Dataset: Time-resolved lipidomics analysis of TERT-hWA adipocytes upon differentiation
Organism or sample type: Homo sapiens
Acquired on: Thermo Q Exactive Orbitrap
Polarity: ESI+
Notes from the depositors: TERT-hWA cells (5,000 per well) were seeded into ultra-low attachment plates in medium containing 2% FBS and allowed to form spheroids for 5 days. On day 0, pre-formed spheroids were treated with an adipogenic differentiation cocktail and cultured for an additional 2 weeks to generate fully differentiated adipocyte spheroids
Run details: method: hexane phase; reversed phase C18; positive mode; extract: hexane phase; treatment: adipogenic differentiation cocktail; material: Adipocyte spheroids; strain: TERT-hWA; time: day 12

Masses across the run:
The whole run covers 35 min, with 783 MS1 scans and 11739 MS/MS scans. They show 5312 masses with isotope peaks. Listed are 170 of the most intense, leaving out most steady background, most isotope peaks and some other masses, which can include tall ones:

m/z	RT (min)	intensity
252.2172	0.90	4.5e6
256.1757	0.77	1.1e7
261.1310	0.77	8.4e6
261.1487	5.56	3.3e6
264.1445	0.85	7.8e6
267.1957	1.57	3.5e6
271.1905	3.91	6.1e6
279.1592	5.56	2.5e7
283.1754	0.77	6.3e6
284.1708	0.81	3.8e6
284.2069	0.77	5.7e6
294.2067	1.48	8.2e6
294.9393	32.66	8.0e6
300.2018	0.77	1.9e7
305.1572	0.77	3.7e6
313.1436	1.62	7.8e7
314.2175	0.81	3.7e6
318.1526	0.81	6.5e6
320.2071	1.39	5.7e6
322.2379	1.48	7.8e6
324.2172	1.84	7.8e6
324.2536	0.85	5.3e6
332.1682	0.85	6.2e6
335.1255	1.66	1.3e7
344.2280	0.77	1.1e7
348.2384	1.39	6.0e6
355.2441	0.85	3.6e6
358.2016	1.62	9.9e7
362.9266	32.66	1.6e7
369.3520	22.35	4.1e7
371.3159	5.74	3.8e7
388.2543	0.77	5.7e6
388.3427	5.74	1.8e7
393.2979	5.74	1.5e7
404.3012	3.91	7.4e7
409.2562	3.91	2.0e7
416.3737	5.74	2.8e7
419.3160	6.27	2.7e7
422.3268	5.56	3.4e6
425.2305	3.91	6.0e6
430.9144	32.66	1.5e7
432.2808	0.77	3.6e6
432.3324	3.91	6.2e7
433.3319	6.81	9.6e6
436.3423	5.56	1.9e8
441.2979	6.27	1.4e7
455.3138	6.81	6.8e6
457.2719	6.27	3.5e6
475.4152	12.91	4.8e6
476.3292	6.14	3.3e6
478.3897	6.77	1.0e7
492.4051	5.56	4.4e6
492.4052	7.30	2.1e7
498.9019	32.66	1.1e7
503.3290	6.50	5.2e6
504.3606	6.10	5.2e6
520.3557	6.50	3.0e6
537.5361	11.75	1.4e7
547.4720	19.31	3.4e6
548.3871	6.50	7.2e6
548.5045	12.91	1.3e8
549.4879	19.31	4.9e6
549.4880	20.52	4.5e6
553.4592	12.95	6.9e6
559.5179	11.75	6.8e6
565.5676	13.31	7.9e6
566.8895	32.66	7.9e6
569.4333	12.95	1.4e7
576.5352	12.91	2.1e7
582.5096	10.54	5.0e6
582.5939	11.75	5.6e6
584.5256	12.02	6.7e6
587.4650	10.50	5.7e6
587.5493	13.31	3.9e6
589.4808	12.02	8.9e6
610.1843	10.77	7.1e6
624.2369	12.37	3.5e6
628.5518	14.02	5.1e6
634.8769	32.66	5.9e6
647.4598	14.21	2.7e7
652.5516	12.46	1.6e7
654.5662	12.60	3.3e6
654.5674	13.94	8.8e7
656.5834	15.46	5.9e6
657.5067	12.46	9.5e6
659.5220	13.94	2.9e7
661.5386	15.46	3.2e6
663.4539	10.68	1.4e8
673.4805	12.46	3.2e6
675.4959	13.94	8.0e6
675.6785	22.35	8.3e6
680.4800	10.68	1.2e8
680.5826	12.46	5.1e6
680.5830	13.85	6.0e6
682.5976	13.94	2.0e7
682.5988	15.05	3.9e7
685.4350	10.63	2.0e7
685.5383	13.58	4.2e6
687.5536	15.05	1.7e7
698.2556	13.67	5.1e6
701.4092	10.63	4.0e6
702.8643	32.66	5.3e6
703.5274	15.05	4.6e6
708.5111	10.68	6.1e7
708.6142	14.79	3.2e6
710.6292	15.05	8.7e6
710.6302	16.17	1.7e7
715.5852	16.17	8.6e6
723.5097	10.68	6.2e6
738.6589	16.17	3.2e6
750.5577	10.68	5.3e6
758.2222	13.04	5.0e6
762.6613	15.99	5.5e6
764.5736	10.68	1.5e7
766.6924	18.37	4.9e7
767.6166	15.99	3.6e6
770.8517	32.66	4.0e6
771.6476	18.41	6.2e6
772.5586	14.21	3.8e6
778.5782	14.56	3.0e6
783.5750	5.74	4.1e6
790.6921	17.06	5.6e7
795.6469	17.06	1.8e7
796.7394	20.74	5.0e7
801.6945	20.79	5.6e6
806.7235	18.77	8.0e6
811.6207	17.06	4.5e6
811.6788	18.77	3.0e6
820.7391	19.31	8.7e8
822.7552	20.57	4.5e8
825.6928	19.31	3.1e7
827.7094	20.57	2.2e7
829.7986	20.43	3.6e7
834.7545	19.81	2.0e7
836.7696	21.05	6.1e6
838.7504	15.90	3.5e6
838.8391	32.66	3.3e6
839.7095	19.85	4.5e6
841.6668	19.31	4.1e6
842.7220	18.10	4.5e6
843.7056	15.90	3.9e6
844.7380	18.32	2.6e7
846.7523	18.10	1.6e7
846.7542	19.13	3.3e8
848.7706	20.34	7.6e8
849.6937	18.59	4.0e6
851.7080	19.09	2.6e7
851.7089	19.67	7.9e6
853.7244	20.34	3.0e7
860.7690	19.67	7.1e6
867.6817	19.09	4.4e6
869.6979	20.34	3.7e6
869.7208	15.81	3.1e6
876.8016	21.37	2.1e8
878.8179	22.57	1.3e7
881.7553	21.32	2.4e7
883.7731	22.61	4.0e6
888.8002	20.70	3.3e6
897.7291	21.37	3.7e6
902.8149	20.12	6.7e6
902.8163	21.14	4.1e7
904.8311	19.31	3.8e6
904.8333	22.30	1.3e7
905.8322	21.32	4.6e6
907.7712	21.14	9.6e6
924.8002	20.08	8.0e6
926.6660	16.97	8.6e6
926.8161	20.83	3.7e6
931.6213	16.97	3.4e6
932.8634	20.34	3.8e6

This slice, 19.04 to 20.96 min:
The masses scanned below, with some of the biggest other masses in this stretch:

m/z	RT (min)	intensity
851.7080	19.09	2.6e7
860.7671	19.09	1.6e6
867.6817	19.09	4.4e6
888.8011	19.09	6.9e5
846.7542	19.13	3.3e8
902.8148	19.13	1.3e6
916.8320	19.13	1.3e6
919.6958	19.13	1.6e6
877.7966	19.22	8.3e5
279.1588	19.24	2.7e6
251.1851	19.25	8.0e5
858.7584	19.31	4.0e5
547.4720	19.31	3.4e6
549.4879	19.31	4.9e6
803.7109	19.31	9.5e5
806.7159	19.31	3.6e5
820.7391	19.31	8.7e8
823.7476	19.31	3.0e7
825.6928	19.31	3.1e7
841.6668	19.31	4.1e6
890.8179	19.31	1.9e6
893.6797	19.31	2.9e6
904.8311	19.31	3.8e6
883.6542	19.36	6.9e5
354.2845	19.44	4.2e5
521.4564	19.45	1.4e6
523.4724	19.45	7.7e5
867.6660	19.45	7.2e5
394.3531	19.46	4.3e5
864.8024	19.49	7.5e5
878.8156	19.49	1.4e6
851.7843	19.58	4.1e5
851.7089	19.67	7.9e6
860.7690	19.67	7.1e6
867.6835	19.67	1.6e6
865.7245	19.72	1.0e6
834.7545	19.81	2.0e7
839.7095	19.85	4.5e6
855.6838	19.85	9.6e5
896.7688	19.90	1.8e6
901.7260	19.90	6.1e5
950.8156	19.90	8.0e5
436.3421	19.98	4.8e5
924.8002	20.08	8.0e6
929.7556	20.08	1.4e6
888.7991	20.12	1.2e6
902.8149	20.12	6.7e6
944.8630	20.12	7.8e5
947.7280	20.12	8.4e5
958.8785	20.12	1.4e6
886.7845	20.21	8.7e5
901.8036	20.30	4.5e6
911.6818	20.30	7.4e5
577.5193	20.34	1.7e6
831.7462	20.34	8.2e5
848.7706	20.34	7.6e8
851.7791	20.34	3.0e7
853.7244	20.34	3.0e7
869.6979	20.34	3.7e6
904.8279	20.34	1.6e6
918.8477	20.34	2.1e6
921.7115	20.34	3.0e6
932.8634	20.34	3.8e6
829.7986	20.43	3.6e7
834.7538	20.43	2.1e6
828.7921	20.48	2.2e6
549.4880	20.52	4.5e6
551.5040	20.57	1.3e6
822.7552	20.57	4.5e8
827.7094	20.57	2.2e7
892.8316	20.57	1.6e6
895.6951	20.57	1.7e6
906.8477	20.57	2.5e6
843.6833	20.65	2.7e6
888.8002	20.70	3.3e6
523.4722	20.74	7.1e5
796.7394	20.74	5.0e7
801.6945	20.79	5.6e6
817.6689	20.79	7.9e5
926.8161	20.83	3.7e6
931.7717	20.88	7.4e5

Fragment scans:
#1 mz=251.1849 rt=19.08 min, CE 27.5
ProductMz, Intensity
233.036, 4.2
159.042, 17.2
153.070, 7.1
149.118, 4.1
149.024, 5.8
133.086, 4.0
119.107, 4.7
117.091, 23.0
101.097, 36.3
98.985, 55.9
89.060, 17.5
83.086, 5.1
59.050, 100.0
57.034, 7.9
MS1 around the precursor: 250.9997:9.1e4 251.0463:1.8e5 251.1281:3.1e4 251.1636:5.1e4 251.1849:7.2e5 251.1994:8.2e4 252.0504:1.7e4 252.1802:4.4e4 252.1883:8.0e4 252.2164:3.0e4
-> Likely formula C12H26O5 ([M+H]+, ion C12H27O5+). Class: Organooxygen compounds.
Peaks: 57.034 = C3H5O+ | 59.050 = C3H7O+ | 83.086 = C6H11+ | 89.060 = C4H9O2+ | 101.097 = C6H13O+ | 117.091 = C6H13O2+ | 119.107 = C6H15O2+ | 149.118 = C7H17O3+
Chance of each structure for C12H26O5 [M+H]+: Tetrapropylene glycol, CC(O)COC(C)COC(C)COC(C)CO 0.31 | 1-[2-[2-(2-hydroxypropoxy)propoxy]propoxy]propan-2-ol, CC(O)COCC(C)OCC(C)OCC(C)O 0.06 | 3-[3-[3-(3-hydroxypropoxy)propoxy]propoxy]propan-1-ol, OCCCOCCCOCCCOCCCO 0.05 | CC(O)COC(C)COCC(C)OCC(C)O 0.03 | not listed 0.55

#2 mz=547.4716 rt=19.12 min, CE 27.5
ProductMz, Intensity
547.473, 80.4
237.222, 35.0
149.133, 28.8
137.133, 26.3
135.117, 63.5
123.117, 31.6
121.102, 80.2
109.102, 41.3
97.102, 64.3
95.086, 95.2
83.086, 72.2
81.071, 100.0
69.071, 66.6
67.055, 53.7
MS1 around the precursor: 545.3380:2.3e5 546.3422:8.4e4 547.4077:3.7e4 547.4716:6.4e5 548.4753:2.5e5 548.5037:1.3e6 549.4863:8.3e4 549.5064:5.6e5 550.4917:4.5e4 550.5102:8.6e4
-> The ion is C35H63O4+. Class: Glycerolipids.
Peaks: 67.055 = C5H7+ | 69.071 = C5H9+ | 81.071 = C6H9+ | 83.086 = C6H11+ | 95.086 = C7H11+ | 97.102 = C7H13+ | 109.102 = C8H13+ | 121.102 = C9H13+ | 123.117 = C9H15+ | 135.117 = C10H15+ | 137.133 = C10H17+ | 149.133 = C11H17+ | 237.222 = C16H29O+ | 547.473 = C35H63O4+ precursor

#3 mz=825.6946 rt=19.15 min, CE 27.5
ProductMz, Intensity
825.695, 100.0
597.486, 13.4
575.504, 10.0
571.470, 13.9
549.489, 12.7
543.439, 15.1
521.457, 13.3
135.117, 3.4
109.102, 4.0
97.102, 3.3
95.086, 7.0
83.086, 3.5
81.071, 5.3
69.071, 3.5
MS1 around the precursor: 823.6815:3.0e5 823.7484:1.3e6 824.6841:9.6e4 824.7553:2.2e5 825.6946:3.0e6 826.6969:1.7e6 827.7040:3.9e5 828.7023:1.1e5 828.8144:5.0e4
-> Likely formula C51H94O6 ([M+Na]+, ion C51H94NaO6+). Class: Glycerolipids.
Peaks: 69.071 = C5H9+ | 81.071 = C6H9+ | 83.086 = C6H11+ | 95.086 = C7H11+ | 97.102 = C7H13+ | 109.102 = C8H13+ | 135.117 = C10H15+ | 543.439 = C33H60NaO4+ | 571.470 = C35H64NaO4+ | 597.486 = C37H66NaO4+ | 825.695 = C51H94NaO6+ precursor

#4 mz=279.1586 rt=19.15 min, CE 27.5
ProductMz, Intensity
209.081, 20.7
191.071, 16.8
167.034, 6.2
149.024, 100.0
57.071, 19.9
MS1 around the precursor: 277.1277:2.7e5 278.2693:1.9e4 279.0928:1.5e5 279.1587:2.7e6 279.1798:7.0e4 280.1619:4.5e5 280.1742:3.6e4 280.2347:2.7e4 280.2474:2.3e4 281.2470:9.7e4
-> Likely formula C16H22O4 ([M+H]+, ion C16H23O4+). Class: Benzene and substituted derivatives.
Peaks: 57.071 = C4H9+ | 149.024 = C8H5O3+ | 167.034 = C8H7O4+ | 191.071 = C11H11O3+ | 209.081 = C11H13O4+
Chance of each structure for C16H22O4 [M+H]+: 2-O-pentan-2-yl 1-O-propyl benzene-1,2-dicarboxylate, CCCOC(=O)c1ccccc1C(=O)OC(C)CCC 0.06 | Dibutyl phthalate, CCCCOC(=O)c1ccccc1C(=O)OCCCC 0.04 | Diisobutyl phthalate, CC(C)COC(=O)c1ccccc1C(=O)OCC(C)C 0.03 | not listed 0.87

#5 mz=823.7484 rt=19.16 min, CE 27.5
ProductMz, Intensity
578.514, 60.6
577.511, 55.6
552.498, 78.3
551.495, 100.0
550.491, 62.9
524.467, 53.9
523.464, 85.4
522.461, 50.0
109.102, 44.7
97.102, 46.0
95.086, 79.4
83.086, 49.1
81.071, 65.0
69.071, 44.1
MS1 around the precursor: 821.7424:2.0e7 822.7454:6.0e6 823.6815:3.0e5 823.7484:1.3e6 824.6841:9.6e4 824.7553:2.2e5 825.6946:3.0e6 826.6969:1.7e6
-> The ion is C50H99N2O6+. Another ion of the same compound would help confirm this.
Peaks: 69.071 = C5H9+ | 81.071 = C6H9+ | 83.086 = C6H11+ | 95.086 = C7H11+ | 97.102 = C7H13+ | 109.102 = C8H13+ | 577.511 = C36H67NO4+•

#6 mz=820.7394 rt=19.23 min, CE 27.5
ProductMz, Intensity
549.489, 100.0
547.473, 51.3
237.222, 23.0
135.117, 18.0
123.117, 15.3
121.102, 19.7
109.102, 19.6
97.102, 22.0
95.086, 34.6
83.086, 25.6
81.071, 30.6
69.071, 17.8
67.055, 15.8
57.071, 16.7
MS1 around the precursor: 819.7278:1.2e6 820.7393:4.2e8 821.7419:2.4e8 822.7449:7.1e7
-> Comes out with scan 3, and the two masses fit one molecule, C51H94O6, as [M+Na]+ there and [M+NH4]+ here. triacylglycerol; TG 48:2; C51H94O6; [M+NH4]+.
Peaks: 57.071 = C4H9+ | 67.055 = C5H7+ | 69.071 = C5H9+ | 81.071 = C6H9+ | 83.086 = C6H11+ | 95.086 = C7H11+ | 97.102 = C7H13+ | 109.102 = C8H13+ | 121.102 = C9H13+ | 123.117 = C9H15+ | 135.117 = C10H15+ | 237.222 = C16H29O+ | 547.473 = C35H63O4+ | 549.489 = C35H65O4+

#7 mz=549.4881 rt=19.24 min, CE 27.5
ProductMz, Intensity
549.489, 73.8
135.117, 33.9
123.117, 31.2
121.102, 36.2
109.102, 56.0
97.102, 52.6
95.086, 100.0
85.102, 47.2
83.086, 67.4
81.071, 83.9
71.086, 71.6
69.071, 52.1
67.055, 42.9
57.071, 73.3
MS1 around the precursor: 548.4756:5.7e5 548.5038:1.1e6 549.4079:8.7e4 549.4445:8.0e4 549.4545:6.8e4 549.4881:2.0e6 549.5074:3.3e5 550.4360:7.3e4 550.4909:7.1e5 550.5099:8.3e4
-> Comes out with scan 6, which has this ion among its fragments, so it may be a piece formed before the scan. From this scan alone: The ion is C35H65O4+. Class: Glycerolipids.
Peaks: 57.071 = C4H9+ | 67.055 = C5H7+ | 69.071 = C5H9+ | 71.086 = C5H11+ | 81.071 = C6H9+ | 83.086 = C6H11+ | 85.102 = C6H13+ | 95.086 = C7H11+ | 97.102 = C7H13+ | 109.102 = C8H13+ | 121.102 = C9H13+ | 123.117 = C9H15+ | 135.117 = C10H15+ | 549.489 = C35H65O4+ precursor

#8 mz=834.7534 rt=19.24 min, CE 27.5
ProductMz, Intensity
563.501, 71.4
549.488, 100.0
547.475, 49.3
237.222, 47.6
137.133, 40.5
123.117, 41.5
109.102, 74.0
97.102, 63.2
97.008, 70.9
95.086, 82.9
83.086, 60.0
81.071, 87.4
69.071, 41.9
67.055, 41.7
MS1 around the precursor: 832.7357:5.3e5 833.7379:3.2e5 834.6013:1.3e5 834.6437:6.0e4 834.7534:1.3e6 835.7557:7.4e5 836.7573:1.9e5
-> Likely formula C52H96O6 ([M+NH4]+, ion C52H100NO6+). Class: Glycerolipids.
Peaks: 67.055 = C5H7+ | 69.071 = C5H9+ | 81.071 = C6H9+ | 83.086 = C6H11+ | 95.086 = C7H11+ | 97.102 = C7H13+ | 109.102 = C8H13+ | 123.117 = C9H15+ | 137.133 = C10H17+ | 237.222 = C16H29O+ | 547.475 = C35H63O4+ | 549.488 = C35H65O4+

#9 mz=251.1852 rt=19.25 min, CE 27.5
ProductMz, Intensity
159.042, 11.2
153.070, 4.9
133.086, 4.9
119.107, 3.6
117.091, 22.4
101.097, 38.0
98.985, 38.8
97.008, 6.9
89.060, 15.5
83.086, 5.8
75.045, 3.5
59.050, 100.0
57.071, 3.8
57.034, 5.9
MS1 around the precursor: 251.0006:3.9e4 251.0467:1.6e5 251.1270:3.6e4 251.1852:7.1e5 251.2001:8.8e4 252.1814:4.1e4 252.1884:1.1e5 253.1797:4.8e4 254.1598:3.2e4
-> Likely formula C12H26O5 ([M+H]+, ion C12H27O5+).
Peaks: 57.034 = C3H5O+ | 59.050 = C3H7O+ | 83.086 = C6H11+ | 89.060 = C4H9O2+ | 101.097 = C6H13O+ | 117.091 = C6H13O2+ | 133.086 = C6H13O3+
Chance of each structure for C12H26O5 [M+H]+: Tetrapropylene glycol, CC(O)COC(C)COC(C)COC(C)CO 0.31 | 1-[2-[2-(2-hydroxypropoxy)propoxy]propoxy]propan-2-ol, CC(O)COCC(C)OCC(C)OCC(C)O 0.06 | 3-[3-[3-(3-hydroxypropoxy)propoxy]propoxy]propan-1-ol, OCCCOCCCOCCCOCCCO 0.05 | CC(O)COC(C)COCC(C)OCC(C)O 0.03 | not listed 0.55

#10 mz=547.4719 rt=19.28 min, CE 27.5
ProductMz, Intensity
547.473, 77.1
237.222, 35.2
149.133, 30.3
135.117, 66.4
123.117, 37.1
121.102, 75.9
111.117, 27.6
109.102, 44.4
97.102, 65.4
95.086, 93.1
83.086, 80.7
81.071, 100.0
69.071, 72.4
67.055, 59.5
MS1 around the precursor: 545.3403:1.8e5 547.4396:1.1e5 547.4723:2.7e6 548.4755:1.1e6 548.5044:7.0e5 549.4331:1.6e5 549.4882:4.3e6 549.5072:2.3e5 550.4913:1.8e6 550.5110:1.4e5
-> Comes out with scan 6, which has this ion among its fragments, so it may be a piece broken off in the ion source. Going by this scan only: The ion is C35H63O4+. Class: Glycerolipids.
Peaks: 67.055 = C5H7+ | 69.071 = C5H9+ | 81.071 = C6H9+ | 83.086 = C6H11+ | 95.086 = C7H11+ | 97.102 = C7H13+ | 109.102 = C8H13+ | 111.117 = C8H15+ | 121.102 = C9H13+ | 123.117 = C9H15+ | 135.117 = C10H15+ | 149.133 = C11H17+ | 237.222 = C16H29O+ | 547.473 = C35H63O4+ precursor

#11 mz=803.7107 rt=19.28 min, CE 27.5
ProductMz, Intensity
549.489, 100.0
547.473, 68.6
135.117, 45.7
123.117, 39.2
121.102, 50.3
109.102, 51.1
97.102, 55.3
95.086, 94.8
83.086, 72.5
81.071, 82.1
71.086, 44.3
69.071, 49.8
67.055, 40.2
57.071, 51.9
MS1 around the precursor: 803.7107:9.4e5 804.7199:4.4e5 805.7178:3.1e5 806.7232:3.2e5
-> Elutes with scan 6, and together they fit one molecule, C51H94O6, as [M+NH4]+ there and [M+H]+ here. The ion is then C51H95O6+.
Peaks: 57.071 = C4H9+ | 67.055 = C5H7+ | 69.071 = C5H9+ | 71.086 = C5H11+ | 81.071 = C6H9+ | 83.086 = C6H11+ | 95.086 = C7H11+ | 97.102 = C7H13+ | 109.102 = C8H13+ | 121.102 = C9H13+ | 123.117 = C9H15+ | 135.117 = C10H15+ | 547.473 = C35H63O4+ | 549.489 = C35H65O4+

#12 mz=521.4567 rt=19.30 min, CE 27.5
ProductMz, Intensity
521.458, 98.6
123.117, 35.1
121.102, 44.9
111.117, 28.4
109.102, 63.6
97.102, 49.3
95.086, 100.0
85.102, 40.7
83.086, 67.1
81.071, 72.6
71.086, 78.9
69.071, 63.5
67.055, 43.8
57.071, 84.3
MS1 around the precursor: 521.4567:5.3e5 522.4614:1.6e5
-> The ion is C33H61O4+. Class: Glycerolipids.
Peaks: 57.071 = C4H9+ | 67.055 = C5H7+ | 69.071 = C5H9+ | 71.086 = C5H11+ | 81.071 = C6H9+ | 83.086 = C6H11+ | 85.102 = C6H13+ | 95.086 = C7H11+ | 97.102 = C7H13+ | 109.102 = C8H13+ | 111.117 = C8H15+ | 121.102 = C9H13+ | 123.117 = C9H15+ | 521.458 = C33H61O4+ precursor

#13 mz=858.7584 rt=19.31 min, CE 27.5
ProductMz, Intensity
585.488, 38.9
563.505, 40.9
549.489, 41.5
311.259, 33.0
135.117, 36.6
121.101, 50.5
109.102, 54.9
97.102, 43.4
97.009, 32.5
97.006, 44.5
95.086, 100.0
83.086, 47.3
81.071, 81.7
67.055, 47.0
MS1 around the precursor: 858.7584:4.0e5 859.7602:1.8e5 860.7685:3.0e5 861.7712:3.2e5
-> [M+NH4]+ of TG 51:4, C54H96O6 (rule-based lipid annotation).
Peaks: 67.055 = C5H7+ | 81.071 = C6H9+ | 83.086 = C6H11+ | 95.086 = C7H11+ | 97.102 = C7H13+ | 109.102 = C8H13+ | 121.101 = C9H13+ | 135.117 = C10H15+ | 311.259 = C19H35O3+ | 549.489 = C35H65O4+ | 563.505 = C36H67O4+ | 585.488 = C38H65O4+

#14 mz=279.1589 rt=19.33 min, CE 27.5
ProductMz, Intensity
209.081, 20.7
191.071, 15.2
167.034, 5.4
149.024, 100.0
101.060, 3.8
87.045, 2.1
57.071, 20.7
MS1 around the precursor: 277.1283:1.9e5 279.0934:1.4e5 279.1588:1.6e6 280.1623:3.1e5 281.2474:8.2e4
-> Likely formula C16H22O4 ([M+H]+, ion C16H23O4+). Class: Benzene and substituted derivatives.
Peaks: 57.071 = C4H9+ | 149.024 = C8H5O3+ | 167.034 = C8H7O4+ | 191.071 = C11H11O3+ | 209.081 = C11H13O4+
Chance of each structure for C16H22O4 [M+H]+: 2-O-pentan-2-yl 1-O-propyl benzene-1,2-dicarboxylate, CCCOC(=O)c1ccccc1C(=O)OC(C)CCC 0.06 | Dibutyl phthalate, CCCCOC(=O)c1ccccc1C(=O)OCCCC 0.04 | Diisobutyl phthalate, CC(C)COC(=O)c1ccccc1C(=O)OCC(C)C 0.03 | not listed 0.87

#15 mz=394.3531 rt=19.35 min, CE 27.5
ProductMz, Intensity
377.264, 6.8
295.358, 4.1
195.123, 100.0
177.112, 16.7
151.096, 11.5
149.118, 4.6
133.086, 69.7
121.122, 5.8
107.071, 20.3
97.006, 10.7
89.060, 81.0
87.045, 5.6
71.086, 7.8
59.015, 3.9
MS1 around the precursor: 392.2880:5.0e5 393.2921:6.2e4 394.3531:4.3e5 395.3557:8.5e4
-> Likely formula C21H44O5 ([M+NH4]+, ion C21H48NO5+). Class: Organooxygen compounds.
Peaks: 71.086 = C5H11+ | 87.045 = C4H7O2+ | 107.071 = C4H11O3+ | 149.118 = C7H17O3+ | 151.096 = C6H15O4+ | 195.123 = C8H19O5+
Chance of each structure for C21H44O5 [M+NH4]+: 2-[2-[2-(2-tridecoxyethoxy)ethoxy]ethoxy]ethanol, CCCCCCCCCCCCCOCCOCCOCCOCCO 0.13 | 2-[2-[2-(2-tridecan-7-yloxyethoxy)ethoxy]ethoxy]ethanol, CCCCCCC(CCCCCC)OCCOCCOCCOCCO 0.06 | CCCCCCCCCCCC(C)OCCOCCOCCOCCO (in silico) 0.04 | not listed 0.77

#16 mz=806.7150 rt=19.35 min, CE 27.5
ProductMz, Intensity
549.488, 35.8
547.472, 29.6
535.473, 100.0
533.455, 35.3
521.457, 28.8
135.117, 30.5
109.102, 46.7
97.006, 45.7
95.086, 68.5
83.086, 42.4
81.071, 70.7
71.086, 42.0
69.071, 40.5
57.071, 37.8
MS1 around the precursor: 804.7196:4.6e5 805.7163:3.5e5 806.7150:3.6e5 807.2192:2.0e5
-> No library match. Formula: undetermined. By mass alone: 135.117 C10H15+, 109.102 C8H13+, 95.086 C7H11+, 83.086 C6H11+, 81.071 C6H9+, 71.086 C5H11+, 69.071 C5H9+, 57.071 C4H9+.

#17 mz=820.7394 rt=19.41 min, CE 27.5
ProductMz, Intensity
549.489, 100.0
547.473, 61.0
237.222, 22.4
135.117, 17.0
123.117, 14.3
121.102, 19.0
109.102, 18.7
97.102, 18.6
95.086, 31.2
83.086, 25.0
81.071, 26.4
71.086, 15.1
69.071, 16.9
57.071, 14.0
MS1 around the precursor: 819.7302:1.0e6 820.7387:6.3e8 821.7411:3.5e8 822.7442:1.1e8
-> This mass peaks at the same time as that of scan 3, and together they fit one molecule, C51H94O6, as [M+Na]+ there and [M+NH4]+ here. triacylglycerol; TG 48:2; C51H94O6; [M+NH4]+.
Peaks: 57.071 = C4H9+ | 69.071 = C5H9+ | 71.086 = C5H11+ | 81.071 = C6H9+ | 83.086 = C6H11+ | 95.086 = C7H11+ | 97.102 = C7H13+ | 109.102 = C8H13+ | 121.102 = C9H13+ | 123.117 = C9H15+ | 135.117 = C10H15+ | 237.222 = C16H29O+ | 547.473 = C35H63O4+ | 549.489 = C35H65O4+

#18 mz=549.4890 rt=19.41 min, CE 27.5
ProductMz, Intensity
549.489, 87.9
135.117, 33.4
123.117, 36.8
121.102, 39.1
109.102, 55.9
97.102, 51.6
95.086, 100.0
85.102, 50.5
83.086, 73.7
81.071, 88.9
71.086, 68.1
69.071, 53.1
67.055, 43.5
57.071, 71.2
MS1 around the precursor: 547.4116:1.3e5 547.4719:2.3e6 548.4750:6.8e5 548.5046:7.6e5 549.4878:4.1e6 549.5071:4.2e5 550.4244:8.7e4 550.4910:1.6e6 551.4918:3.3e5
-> Appears at about the same time as scan 6, whose fragments include this mass, so it may be a piece formed before the scan. Without that clue: The ion is C35H65O4+. Class: Glycerolipids.
Peaks: 57.071 = C4H9+ | 67.055 = C5H7+ | 69.071 = C5H9+ | 71.086 = C5H11+ | 81.071 = C6H9+ | 83.086 = C6H11+ | 85.102 = C6H13+ | 95.086 = C7H11+ | 97.102 = C7H13+ | 109.102 = C8H13+ | 121.102 = C9H13+ | 123.117 = C9H15+ | 135.117 = C10H15+ | 549.489 = C35H65O4+ precursor

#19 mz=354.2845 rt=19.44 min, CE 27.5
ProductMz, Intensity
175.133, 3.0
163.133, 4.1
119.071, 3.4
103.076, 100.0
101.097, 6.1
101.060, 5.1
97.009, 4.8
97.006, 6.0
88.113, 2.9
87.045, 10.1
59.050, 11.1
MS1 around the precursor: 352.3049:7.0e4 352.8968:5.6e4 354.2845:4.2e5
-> Likely formula C17H36O6 ([M+NH4]+, ion C17H40NO6+).
Peaks: 59.050 = C3H7O+ | 87.045 = C4H7O2+ | 101.060 = C5H9O2+ | 101.097 = C6H13O+ | 103.076 = C5H11O2+ | 163.133 = C8H19O3+
Chance of each structure for C17H36O6 [M+NH4]+: CCCCOCCOCCOCOCCOCCOCCCC 0.24 | not listed 0.76

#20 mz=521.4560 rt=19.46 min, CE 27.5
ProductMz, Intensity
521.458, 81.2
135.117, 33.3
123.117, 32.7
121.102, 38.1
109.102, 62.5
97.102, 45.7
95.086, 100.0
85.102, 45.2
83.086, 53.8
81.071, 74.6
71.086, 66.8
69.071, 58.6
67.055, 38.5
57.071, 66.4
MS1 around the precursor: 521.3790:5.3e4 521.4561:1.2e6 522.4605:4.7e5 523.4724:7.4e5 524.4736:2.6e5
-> The ion is C33H61O4+.
Peaks: 57.071 = C4H9+ | 67.055 = C5H7+ | 69.071 = C5H9+ | 71.086 = C5H11+ | 81.071 = C6H9+ | 83.086 = C6H11+ | 85.102 = C6H13+ | 95.086 = C7H11+ | 97.102 = C7H13+ | 109.102 = C8H13+ | 121.102 = C9H13+ | 123.117 = C9H15+ | 135.117 = C10H15+ | 521.458 = C33H61O4+ precursor

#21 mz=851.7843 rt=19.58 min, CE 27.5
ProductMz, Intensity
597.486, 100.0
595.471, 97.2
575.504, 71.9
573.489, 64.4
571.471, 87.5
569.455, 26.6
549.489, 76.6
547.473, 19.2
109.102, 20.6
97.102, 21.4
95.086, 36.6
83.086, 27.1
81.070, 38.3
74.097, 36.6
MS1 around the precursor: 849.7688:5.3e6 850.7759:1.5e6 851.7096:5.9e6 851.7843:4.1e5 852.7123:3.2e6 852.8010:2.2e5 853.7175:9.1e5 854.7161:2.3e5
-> The ion is C52H103N2O6+. Another ion of the same compound would help confirm this.
Peaks: 74.097 = C4H12N+ | 81.070 = C6H9+ | 83.086 = C6H11+ | 95.086 = C7H11+ | 97.102 = C7H13+ | 109.102 = C8H13+ | 549.489 = C35H65O4+ | 569.455 = C32H61N2O6+ | 571.471 = C32H63N2O6+ | 573.489 = C32H65N2O6+ | 575.504 = C32H67N2O6+ | 597.486 = C34H65N2O6+

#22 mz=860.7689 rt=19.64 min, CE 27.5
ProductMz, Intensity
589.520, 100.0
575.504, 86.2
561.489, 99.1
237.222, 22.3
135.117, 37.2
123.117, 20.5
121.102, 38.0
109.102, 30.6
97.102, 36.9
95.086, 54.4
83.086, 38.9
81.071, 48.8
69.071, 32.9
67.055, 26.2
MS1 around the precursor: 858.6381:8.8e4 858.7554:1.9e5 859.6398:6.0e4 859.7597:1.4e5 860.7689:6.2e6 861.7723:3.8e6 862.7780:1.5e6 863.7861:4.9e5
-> [M+NH4]+ of TG 51:3, C54H98O6 (rule-based lipid annotation).
Peaks: 67.055 = C5H7+ | 69.071 = C5H9+ | 81.071 = C6H9+ | 83.086 = C6H11+ | 95.086 = C7H11+ | 97.102 = C7H13+ | 109.102 = C8H13+ | 121.102 = C9H13+ | 123.117 = C9H15+ | 135.117 = C10H15+ | 237.222 = C16H29O+ | 561.489 = C36H65O4+ | 575.504 = C37H67O4+ | 589.520 = C38H69O4+

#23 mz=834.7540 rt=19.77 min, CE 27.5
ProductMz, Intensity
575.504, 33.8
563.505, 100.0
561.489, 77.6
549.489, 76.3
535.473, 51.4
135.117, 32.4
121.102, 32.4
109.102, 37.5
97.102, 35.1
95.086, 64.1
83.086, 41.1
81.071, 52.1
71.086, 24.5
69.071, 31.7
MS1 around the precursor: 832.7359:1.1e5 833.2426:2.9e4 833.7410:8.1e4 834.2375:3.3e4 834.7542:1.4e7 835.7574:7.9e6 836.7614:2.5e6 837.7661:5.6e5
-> Level 3: TG 49:2 | C52H96O6 | [M+NH4]+. Sum composition; the individual chains are not resolved.
Peaks: 69.071 = C5H9+ | 71.086 = C5H11+ | 81.071 = C6H9+ | 83.086 = C6H11+ | 95.086 = C7H11+ | 97.102 = C7H13+ | 109.102 = C8H13+ | 121.102 = C9H13+ | 135.117 = C10H15+ | 535.473 = C34H63O4+ | 549.489 = C35H65O4+ | 561.489 = C36H65O4+ | 563.505 = C36H67O4+ | 575.504 = C37H67O4+

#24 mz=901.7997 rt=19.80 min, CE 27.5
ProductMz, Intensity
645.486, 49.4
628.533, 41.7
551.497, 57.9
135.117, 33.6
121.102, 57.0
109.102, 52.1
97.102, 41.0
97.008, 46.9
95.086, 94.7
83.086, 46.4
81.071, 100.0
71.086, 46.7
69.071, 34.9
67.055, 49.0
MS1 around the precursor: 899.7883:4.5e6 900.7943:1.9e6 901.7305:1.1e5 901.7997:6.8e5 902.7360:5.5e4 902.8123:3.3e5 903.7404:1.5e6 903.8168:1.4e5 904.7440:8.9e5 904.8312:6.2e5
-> The ion is C56H105N2O6+. Another ion of the same compound would help confirm this.
Peaks: 67.055 = C5H7+ | 69.071 = C5H9+ | 71.086 = C5H11+ | 81.071 = C6H9+ | 83.086 = C6H11+ | 95.086 = C7H11+ | 97.102 = C7H13+ | 109.102 = C8H13+ | 121.102 = C9H13+ | 135.117 = C10H15+ | 628.533 = C40H70NO4+

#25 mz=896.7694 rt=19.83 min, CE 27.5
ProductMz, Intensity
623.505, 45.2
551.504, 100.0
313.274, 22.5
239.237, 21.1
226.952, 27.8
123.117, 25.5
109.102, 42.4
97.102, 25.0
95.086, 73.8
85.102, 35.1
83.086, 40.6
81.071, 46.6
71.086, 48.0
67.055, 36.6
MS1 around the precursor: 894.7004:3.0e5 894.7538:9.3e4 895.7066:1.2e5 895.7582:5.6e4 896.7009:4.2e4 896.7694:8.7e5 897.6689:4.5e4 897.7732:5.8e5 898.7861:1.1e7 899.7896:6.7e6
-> Likely formula C57H98O6 ([M+NH4]+, ion C57H102NO6+). Class: Glycerolipids.
Peaks: 67.055 = C5H7+ | 71.086 = C5H11+ | 81.071 = C6H9+ | 83.086 = C6H11+ | 85.102 = C6H13+ | 95.086 = C7H11+ | 97.102 = C7H13+ | 109.102 = C8H13+ | 123.117 = C9H15+ | 239.237 = C16H31O+ | 313.274 = C19H37O3+ | 551.504 = C35H67O4+ | 623.505 = C41H67O4+

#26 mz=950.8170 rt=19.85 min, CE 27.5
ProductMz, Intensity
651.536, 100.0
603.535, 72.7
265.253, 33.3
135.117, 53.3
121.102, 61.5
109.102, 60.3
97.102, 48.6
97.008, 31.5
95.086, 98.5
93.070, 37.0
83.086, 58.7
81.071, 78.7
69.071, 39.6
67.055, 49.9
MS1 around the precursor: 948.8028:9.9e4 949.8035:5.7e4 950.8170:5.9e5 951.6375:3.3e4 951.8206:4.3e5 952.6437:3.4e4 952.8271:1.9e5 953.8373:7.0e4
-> triacylglycerol; TG 58:7; C61H104O6; [M+NH4]+. Only the total of carbons and double bonds is known.
Peaks: 67.055 = C5H7+ | 69.071 = C5H9+ | 81.071 = C6H9+ | 83.086 = C6H11+ | 93.070 = C7H9+ | 95.086 = C7H11+ | 97.102 = C7H13+ | 109.102 = C8H13+ | 121.102 = C9H13+ | 135.117 = C10H15+ | 265.253 = C18H33O+ | 603.535 = C39H71O4+ | 651.536 = C43H71O4+

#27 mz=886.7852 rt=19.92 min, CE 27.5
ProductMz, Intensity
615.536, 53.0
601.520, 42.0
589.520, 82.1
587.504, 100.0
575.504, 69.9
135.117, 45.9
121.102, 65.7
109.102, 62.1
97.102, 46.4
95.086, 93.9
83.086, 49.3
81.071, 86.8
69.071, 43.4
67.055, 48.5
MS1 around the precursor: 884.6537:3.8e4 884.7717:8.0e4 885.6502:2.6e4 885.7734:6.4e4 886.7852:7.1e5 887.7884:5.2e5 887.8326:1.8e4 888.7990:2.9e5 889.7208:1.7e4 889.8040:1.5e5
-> Lipid: TG 53:4 (C56H100O6, [M+NH4]+).
Peaks: 67.055 = C5H7+ | 69.071 = C5H9+ | 81.071 = C6H9+ | 83.086 = C6H11+ | 95.086 = C7H11+ | 97.102 = C7H13+ | 109.102 = C8H13+ | 121.102 = C9H13+ | 135.117 = C10H15+ | 575.504 = C37H67O4+ | 587.504 = C38H67O4+ | 589.520 = C38H69O4+ | 601.520 = C39H69O4+ | 615.536 = C40H71O4+

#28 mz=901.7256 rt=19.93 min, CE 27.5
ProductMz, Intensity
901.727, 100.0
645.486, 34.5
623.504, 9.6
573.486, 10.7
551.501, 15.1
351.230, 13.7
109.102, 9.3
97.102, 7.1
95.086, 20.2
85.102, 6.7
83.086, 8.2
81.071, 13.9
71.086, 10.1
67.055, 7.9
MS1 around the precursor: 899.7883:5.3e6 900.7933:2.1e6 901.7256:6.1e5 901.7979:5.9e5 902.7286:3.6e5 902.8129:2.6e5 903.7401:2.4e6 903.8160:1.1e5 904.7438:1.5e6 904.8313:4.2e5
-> Appears at about the same time as scan 25, and the two masses fit one molecule, C57H98O6, as [M+NH4]+ there and [M+Na]+ here. So this ion is probably C57H98NaO6+.
Peaks: 67.055 = C5H7+ | 71.086 = C5H11+ | 81.071 = C6H9+ | 83.086 = C6H11+ | 85.102 = C6H13+ | 95.086 = C7H11+ | 97.102 = C7H13+ | 109.102 = C8H13+ | 351.230 = C22H32NaO2+ | 551.501 = C33H68NaO4+ | 573.486 = C35H66NaO4+ | 645.486 = C41H66NaO4+ | 901.727 = C57H98NaO6+ precursor

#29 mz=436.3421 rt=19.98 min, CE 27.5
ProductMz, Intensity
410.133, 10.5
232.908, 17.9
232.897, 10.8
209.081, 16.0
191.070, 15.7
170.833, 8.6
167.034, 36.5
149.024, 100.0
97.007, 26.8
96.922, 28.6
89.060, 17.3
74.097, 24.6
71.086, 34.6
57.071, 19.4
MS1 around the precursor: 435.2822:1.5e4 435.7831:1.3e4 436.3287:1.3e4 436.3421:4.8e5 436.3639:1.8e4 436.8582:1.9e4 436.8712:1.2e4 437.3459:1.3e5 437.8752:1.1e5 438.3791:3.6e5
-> The ion is C26H46NO4+. Class: Benzene and substituted derivatives.
Peaks: 57.071 = C4H9+ | 71.086 = C5H11+ | 149.024 = C8H5O3+ | 167.034 = C8H7O4+ | 191.070 = C11H11O3+ | 209.081 = C11H13O4+

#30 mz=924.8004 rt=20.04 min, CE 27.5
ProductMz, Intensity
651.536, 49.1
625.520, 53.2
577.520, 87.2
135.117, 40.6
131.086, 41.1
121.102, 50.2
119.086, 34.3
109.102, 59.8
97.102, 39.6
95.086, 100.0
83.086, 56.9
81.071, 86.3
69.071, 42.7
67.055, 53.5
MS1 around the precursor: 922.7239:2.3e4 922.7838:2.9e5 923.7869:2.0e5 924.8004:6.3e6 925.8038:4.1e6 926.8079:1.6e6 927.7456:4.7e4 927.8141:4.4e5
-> Lipid: TG 56:6 (C59H102O6, [M+NH4]+).
Peaks: 67.055 = C5H7+ | 69.071 = C5H9+ | 81.071 = C6H9+ | 83.086 = C6H11+ | 95.086 = C7H11+ | 97.102 = C7H13+ | 109.102 = C8H13+ | 119.086 = C9H11+ | 121.102 = C9H13+ | 131.086 = C10H11+ | 135.117 = C10H15+ | 577.520 = C37H69O4+ | 625.520 = C41H69O4+ | 651.536 = C43H71O4+

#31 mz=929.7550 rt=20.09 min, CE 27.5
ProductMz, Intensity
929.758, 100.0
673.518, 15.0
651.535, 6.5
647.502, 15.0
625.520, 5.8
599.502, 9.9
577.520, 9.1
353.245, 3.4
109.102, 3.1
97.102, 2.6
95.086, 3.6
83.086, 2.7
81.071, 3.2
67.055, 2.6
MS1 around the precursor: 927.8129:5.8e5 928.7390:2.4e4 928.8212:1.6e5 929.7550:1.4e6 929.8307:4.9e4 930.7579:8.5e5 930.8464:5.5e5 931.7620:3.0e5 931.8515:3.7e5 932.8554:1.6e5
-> Comes out with scan 30, and the two masses fit one molecule, C59H102O6, as [M+NH4]+ there and [M+Na]+ here. That would make the ion C59H102NaO6+.
Peaks: 67.055 = C5H7+ | 81.071 = C6H9+ | 83.086 = C6H11+ | 95.086 = C7H11+ | 97.102 = C7H13+ | 109.102 = C8H13+ | 599.502 = C37H68NaO4+ | 647.502 = C41H68NaO4+ | 673.518 = C43H70NaO4+ | 929.758 = C59H102NaO6+ precursor

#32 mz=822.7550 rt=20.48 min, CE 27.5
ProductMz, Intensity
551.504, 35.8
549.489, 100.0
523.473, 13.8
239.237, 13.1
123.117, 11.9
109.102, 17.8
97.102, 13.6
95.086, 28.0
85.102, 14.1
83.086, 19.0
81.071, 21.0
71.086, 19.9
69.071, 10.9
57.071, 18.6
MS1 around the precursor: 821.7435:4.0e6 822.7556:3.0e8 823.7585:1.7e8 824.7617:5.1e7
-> Lipid: TG 48:1 (C51H96O6, [M+NH4]+).
Peaks: 57.071 = C4H9+ | 69.071 = C5H9+ | 71.086 = C5H11+ | 81.071 = C6H9+ | 83.086 = C6H11+ | 85.102 = C6H13+ | 95.086 = C7H11+ | 97.102 = C7H13+ | 109.102 = C8H13+ | 123.117 = C9H15+ | 239.237 = C16H31O+ | 523.473 = C33H63O4+ | 549.489 = C35H65O4+ | 551.504 = C35H67O4+

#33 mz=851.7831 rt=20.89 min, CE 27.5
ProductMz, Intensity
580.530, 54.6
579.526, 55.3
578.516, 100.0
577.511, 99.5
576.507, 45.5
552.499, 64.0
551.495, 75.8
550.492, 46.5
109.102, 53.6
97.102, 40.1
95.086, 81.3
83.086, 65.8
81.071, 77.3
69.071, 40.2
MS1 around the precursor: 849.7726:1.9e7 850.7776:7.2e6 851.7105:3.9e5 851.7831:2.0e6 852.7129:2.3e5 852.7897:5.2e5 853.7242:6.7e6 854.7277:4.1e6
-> The ion is C52H103N2O6+. Another ion of the same compound would help confirm this.
Peaks: 69.071 = C5H9+ | 81.071 = C6H9+ | 83.086 = C6H11+ | 95.086 = C7H11+ | 97.102 = C7H13+ | 109.102 = C8H13+ | 552.499 = C34H66NO4+ | 577.511 = C36H67NO4+• | 578.516 = C36H68NO4+

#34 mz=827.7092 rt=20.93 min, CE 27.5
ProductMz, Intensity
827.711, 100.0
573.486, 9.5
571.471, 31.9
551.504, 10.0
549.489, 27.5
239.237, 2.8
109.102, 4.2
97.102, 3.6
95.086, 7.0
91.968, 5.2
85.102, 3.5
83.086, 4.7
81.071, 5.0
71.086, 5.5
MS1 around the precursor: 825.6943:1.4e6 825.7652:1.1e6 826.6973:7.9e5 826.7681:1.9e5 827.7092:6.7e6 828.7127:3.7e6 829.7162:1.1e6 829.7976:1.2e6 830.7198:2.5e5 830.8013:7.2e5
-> This mass peaks at the same time as that of scan 32, and the two masses fit one molecule, C51H96O6, as [M+NH4]+ there and [M+Na]+ here. That would make the ion C51H96NaO6+.
Peaks: 71.086 = C5H11+ | 81.071 = C6H9+ | 83.086 = C6H11+ | 85.102 = C6H13+ | 95.086 = C7H11+ | 97.102 = C7H13+ | 109.102 = C8H13+ | 239.237 = C16H31O+ | 571.471 = C35H64NaO4+ | 573.486 = C35H66NaO4+ | 827.711 = C51H96NaO6+ precursor

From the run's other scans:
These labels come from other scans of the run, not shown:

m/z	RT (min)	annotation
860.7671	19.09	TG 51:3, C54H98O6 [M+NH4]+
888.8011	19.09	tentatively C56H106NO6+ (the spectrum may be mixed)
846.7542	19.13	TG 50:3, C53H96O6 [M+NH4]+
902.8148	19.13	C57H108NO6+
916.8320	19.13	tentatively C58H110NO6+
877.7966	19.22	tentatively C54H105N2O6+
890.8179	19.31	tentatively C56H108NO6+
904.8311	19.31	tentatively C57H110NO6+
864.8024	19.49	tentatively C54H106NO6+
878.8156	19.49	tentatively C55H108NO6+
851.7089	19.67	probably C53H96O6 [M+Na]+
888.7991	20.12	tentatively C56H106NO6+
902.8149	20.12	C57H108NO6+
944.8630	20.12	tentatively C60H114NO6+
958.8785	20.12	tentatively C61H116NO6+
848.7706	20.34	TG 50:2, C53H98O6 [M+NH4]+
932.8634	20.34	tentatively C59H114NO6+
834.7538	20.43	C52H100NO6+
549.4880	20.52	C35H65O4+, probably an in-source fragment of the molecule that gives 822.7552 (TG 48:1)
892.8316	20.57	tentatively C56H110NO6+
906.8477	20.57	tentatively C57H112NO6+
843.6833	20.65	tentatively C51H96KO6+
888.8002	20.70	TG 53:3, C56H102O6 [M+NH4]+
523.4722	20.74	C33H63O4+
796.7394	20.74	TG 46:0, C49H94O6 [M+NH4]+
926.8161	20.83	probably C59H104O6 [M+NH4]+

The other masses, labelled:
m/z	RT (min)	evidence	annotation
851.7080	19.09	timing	probably [M+Na]+ of the molecule that gives 846.7542 (TG 50:3)
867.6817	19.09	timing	probably [M+K]+ of the molecule that gives 846.7542 (TG 50:3)
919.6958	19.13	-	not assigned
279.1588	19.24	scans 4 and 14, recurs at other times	probably C16H22O4 [M+H]+ (perhaps background, or a peak's tail)
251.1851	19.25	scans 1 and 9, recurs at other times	probably C12H26O5 [M+H]+ (perhaps background, or a peak's tail)
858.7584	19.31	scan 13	TG 51:4, C54H96O6 [M+NH4]+
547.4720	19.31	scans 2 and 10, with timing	C35H63O4+, probably an in-source fragment of the molecule that gives 820.7391 (TG 48:2)
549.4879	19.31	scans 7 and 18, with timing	C35H65O4+, probably an in-source fragment of the molecule that gives 820.7391 (TG 48:2)
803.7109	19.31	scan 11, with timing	probably [M+H]+ of the molecule that gives 820.7391 (TG 48:2)
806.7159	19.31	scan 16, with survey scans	probably an isotope peak of 803.7109
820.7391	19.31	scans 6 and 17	TG 48:2, C51H94O6 [M+NH4]+
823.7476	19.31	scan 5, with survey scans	probably an isotope peak of 820.7391, and not the ion that its scan alone suggests
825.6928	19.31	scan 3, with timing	probably [M+Na]+ of the molecule that gives 820.7391 (TG 48:2)
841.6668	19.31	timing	probably [M+K]+ of the molecule that gives 820.7391 (TG 48:2)
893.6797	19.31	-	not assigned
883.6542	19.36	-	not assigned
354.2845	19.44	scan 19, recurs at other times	probably C17H36O6 [M+NH4]+ (perhaps background, or a peak's tail)
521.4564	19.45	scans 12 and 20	C33H61O4+
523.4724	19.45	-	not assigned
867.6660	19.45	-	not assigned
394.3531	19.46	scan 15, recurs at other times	probably C21H44O5 [M+NH4]+ (perhaps background, or a peak's tail)
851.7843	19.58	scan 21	probably C52H103N2O6+
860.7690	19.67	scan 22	TG 51:3, C54H98O6 [M+NH4]+
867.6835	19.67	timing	probably [M+K]+ of the molecule that gives 851.7089 (C53H96O6)
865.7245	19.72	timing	probably [M+Na]+ of the molecule that gives 860.7690 (TG 51:3)
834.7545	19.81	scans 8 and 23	TG 49:2, C52H96O6 [M+NH4]+
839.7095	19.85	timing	probably [M+Na]+ of the molecule that gives 834.7545 (TG 49:2)
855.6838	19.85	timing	probably [M+K]+ of the molecule that gives 834.7545 (TG 49:2)
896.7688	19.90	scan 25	probably C57H98O6 [M+NH4]+
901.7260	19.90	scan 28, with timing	probably [M+Na]+ of the molecule that gives 896.7688 (C57H98O6)
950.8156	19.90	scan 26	TG 58:7, C61H104O6 [M+NH4]+
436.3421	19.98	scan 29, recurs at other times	C26H46NO4+ (perhaps background, or a peak's tail)
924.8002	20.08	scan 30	TG 56:6, C59H102O6 [M+NH4]+
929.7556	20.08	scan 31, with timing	probably [M+Na]+ of the molecule that gives 924.8002 (TG 56:6)
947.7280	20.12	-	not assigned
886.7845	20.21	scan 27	TG 53:4, C56H100O6 [M+NH4]+
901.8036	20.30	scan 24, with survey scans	probably an isotope peak of 900.7998, and not the ion that its scan alone suggests
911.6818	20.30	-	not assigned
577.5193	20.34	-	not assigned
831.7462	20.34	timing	probably [M+H]+ of the molecule that gives 848.7706 (TG 50:2)
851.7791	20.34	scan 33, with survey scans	probably an isotope peak of 848.7706, and not the ion that its scan alone suggests
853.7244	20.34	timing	probably [M+Na]+ of the molecule that gives 848.7706 (TG 50:2)
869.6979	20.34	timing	probably [M+K]+ of the molecule that gives 848.7706 (TG 50:2)
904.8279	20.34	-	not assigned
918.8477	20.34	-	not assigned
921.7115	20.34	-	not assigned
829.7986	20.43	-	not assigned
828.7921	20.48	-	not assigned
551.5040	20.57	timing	probably an in-source fragment of the molecule that gives 822.7552 (TG 48:1)
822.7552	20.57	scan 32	TG 48:1, C51H96O6 [M+NH4]+
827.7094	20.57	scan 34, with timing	probably [M+Na]+ of the molecule that gives 822.7552 (TG 48:1)
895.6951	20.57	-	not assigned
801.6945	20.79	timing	probably [M+Na]+ of the molecule that gives 796.7394 (TG 46:0)
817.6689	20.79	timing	probably [M+K]+ of the molecule that gives 796.7394 (TG 46:0)
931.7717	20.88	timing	probably [M+Na]+ of the molecule that gives 926.8161 (C59H104O6)

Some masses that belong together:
- At 19.13 min, 3 masses probably come from one molecule, TG 50:3 (C53H96O6): 846.7542 [M+NH4]+, 851.7080 [M+Na]+ and 867.6817 [M+K]+.
- At 19.31 min, 6 masses probably come from one molecule, TG 48:2 (C51H94O6): 820.7391 [M+NH4]+, 803.7109 [M+H]+, 825.6928 [M+Na]+, 841.6668 [M+K]+, 547.4720 fragment and 549.4879 fragment.
- At 19.67 min, 2 masses probably come from one molecule, TG 51:3 (C54H98O6): 860.7690 [M+NH4]+ and 865.7245 [M+Na]+.
- At 19.67 min, 2 masses probably come from one molecule, C53H96O6: 851.7089 [M+Na]+ and 867.6835 [M+K]+.
- At 19.81 min, 3 masses probably come from one molecule, TG 49:2 (C52H96O6): 834.7545 [M+NH4]+, 839.7095 [M+Na]+ and 855.6838 [M+K]+.
- At 19.90 min, 2 masses probably come from one molecule, C57H98O6: 896.7688 [M+NH4]+ and 901.7260 [M+Na]+.
- At 20.08 min, 2 masses probably come from one molecule, TG 56:6 (C59H102O6): 924.8002 [M+NH4]+ and 929.7556 [M+Na]+.
- At 20.34 min, 4 masses probably come from one molecule, TG 50:2 (C53H98O6): 848.7706 [M+NH4]+, 831.7462 [M+H]+, 853.7244 [M+Na]+ and 869.6979 [M+K]+.
- At 20.57 min, 4 masses probably come from one molecule, TG 48:1 (C51H96O6): 822.7552 [M+NH4]+, 827.7094 [M+Na]+, 549.4880 fragment and 551.5040 fragment.
- At 20.74 min, 3 masses probably come from one molecule, TG 46:0 (C49H94O6): 796.7394 [M+NH4]+, 801.6945 [M+Na]+ and 817.6689 [M+K]+.
- At 20.83 min, 2 masses probably come from one molecule, C59H104O6: 926.8161 [M+NH4]+ and 931.7717 [M+Na]+.